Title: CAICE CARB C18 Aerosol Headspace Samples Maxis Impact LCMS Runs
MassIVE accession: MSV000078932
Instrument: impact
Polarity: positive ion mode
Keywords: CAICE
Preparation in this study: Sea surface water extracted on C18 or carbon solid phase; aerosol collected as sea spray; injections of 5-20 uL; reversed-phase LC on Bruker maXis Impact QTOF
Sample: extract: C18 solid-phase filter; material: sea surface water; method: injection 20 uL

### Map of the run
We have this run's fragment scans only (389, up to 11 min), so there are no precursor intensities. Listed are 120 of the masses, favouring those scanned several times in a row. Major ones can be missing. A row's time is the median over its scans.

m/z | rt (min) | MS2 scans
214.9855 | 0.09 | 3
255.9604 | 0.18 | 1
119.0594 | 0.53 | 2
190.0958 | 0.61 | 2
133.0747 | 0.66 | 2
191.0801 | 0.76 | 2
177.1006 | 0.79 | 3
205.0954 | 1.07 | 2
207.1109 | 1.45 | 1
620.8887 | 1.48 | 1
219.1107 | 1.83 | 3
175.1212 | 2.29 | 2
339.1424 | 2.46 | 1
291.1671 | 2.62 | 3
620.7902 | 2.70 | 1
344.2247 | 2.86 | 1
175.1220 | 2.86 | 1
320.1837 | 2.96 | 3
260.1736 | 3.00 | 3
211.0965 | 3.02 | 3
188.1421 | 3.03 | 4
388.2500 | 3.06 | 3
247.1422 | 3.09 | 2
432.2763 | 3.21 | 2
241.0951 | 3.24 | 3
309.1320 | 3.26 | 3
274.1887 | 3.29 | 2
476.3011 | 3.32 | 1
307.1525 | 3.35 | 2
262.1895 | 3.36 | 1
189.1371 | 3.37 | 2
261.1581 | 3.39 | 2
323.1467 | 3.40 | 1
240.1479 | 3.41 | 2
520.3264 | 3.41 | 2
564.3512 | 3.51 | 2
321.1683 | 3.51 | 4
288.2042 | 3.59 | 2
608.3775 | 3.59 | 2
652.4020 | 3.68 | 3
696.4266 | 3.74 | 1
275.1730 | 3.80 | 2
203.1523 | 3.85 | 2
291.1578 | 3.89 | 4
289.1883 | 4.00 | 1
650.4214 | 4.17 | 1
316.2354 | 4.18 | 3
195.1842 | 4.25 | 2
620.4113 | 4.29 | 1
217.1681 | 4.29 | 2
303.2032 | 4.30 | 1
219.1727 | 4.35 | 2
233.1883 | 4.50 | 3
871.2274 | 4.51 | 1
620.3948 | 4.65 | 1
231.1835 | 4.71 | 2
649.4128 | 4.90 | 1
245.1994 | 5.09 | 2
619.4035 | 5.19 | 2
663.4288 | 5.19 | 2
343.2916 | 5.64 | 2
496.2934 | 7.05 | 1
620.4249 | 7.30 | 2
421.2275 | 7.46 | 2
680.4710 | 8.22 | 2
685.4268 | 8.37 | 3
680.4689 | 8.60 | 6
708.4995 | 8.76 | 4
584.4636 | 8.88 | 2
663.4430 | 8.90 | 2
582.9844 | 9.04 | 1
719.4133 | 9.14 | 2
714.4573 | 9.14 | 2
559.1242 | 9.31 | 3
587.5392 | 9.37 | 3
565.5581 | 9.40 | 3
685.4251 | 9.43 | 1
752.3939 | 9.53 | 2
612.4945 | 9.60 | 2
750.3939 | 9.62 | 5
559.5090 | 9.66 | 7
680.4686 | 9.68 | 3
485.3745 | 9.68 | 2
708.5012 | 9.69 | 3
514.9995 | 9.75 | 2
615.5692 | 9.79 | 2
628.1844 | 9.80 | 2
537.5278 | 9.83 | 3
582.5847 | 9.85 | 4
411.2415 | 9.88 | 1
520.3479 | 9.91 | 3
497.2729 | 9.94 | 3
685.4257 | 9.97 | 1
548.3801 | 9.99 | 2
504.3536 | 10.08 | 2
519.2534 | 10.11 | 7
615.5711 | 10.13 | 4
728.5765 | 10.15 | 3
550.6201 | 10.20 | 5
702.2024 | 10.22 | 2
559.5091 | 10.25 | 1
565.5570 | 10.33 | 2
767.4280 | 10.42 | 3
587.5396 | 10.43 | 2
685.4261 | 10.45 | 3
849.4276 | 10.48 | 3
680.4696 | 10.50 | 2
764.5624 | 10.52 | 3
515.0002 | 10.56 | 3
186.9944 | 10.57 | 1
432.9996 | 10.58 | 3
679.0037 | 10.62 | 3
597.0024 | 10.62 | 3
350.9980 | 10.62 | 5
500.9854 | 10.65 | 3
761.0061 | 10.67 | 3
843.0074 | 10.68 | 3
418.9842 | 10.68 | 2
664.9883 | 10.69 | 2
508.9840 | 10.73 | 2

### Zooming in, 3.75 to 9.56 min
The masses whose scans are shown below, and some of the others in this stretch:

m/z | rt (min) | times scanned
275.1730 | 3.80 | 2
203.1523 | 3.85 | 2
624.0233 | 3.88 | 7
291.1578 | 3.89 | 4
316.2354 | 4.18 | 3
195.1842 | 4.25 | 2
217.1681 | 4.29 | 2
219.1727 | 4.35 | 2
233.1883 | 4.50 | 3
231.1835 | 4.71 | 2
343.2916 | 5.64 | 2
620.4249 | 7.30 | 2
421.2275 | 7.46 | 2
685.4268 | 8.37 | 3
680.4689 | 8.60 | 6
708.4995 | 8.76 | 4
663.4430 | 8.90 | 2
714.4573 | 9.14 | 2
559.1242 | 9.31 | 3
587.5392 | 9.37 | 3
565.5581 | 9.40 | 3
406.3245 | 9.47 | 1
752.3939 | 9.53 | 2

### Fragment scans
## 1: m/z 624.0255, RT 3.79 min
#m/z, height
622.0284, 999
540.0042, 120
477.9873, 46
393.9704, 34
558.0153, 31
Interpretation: Reads as inorganic or metal-containing ion. A better scan would help confirm this. Confidence 0.56.

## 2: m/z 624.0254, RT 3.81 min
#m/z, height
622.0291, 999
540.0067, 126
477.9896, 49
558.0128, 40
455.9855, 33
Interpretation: Reads as inorganic or metal-containing ion. A better scan would help confirm this. Confidence 0.57.

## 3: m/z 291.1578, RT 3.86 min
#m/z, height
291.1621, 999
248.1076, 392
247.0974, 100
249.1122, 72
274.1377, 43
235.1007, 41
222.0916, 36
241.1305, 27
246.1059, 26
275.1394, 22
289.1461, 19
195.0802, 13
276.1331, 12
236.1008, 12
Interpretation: Reads as metal adduct ion. Confidence 0.75.

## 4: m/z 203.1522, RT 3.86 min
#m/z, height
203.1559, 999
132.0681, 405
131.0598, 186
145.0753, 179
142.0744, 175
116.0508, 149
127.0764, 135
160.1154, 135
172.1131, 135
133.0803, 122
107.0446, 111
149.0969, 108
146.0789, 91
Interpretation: Tentative composition C13H19N2+. Confidence 0.64.
Fragment ions:
116.0508 C8H6N+
131.0598 C8H7N2+
145.0753 C9H9N2+
172.1131 C12H14N+
203.1559 C13H19N2+ precursor
Chance of each structure for C13H18N2 [M+H]+:
1-(3-methylbutyl)-1H-indol-4-amine, CC(C)CCn1ccc2c(N)cccc21, p=17%
Stobadine, Cc1ccc2c(c1)C1CN(C)CCC1N2, p=7%
none of these, p=76%

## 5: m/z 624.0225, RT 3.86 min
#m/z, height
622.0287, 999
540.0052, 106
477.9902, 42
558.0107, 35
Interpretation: Reads as inorganic or metal-containing ion. A better scan would help confirm this. Confidence 0.75.

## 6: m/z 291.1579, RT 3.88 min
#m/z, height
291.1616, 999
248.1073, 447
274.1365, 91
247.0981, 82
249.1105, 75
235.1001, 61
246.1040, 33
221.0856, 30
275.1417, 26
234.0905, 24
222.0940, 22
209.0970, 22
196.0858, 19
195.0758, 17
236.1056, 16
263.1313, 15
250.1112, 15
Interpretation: Likely formula C18H18N4 ([M+H]+, ion C18H19N4+). Confidence 0.74.
Fragment ions:
196.0858 C12H10N3+
235.1001 C14H11N4+
246.1040 C16H12N3+
247.0981 C15H11N4+
274.1365 C18H16N3+
291.1616 C18H19N4+ precursor
Chance of each structure for C18H18N4 [M+H]+:
spiro[1,3-dihydroimidazo[4,5-b]phenazine-2,1'-cyclohexane], c1ccc2nc3cc4c(cc3nc2c1)NC1(CCCCC1)N4, p=23%
none of these, p=77%

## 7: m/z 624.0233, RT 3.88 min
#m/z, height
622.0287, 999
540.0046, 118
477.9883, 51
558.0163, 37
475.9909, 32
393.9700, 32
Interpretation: Reads as inorganic or metal-containing ion. A better scan would help confirm this. Confidence 0.74.

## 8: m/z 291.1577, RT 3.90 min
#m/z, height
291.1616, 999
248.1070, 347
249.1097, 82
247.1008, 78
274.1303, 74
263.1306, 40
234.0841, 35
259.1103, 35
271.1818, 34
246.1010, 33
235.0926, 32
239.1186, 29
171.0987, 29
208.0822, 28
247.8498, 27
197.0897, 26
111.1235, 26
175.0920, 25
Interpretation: Likely formula C18H18N4 ([M+H]+, ion C18H19N4+). A better scan would help confirm this. Confidence 0.71.
Fragment ions:
246.1010 C16H12N3+
263.1306 C16H15N4+
291.1616 C18H19N4+ precursor
Chance of each structure for C18H18N4 [M+H]+:
spiro[1,3-dihydroimidazo[4,5-b]phenazine-2,1'-cyclohexane], c1ccc2nc3cc4c(cc3nc2c1)NC1(CCCCC1)N4, p=19%
none of these, p=81%

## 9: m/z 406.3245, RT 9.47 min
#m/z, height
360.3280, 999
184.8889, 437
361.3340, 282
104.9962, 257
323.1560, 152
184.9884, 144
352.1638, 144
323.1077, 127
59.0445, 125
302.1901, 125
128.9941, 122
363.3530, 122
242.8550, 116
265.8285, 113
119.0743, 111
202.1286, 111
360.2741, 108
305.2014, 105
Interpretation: Tentative composition C25H44NO3+. A better scan would help confirm this.

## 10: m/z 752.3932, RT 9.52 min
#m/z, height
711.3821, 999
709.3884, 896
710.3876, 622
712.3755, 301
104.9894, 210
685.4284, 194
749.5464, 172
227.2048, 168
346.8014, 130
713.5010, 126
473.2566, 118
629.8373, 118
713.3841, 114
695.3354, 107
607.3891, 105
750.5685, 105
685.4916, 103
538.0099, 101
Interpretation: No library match. No formula scored well. Precursor loses C2H2O to 710.3876, HNCO to 709.3884.

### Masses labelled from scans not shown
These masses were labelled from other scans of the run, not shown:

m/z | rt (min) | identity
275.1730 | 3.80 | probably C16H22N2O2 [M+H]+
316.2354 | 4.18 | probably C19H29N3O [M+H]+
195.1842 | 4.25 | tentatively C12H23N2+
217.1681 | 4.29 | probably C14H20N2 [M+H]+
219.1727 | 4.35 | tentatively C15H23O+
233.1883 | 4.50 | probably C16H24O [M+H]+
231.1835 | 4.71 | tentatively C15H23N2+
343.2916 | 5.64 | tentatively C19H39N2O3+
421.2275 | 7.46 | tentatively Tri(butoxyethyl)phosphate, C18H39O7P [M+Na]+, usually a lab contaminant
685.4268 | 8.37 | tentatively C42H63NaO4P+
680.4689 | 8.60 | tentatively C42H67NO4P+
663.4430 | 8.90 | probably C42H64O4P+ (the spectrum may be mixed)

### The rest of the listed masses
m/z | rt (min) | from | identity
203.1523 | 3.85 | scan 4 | tentatively C13H19N2+
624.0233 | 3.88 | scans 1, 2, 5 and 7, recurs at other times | probably an inorganic or metal-containing ion (perhaps background, or a peak's tail)
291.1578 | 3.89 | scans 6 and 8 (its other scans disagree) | probably C18H18N4 [M+H]+
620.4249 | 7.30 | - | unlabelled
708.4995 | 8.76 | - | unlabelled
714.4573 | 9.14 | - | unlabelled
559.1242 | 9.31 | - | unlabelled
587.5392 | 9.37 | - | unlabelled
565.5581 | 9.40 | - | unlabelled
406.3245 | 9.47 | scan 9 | tentatively C25H44NO3+
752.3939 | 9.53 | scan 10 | unlabelled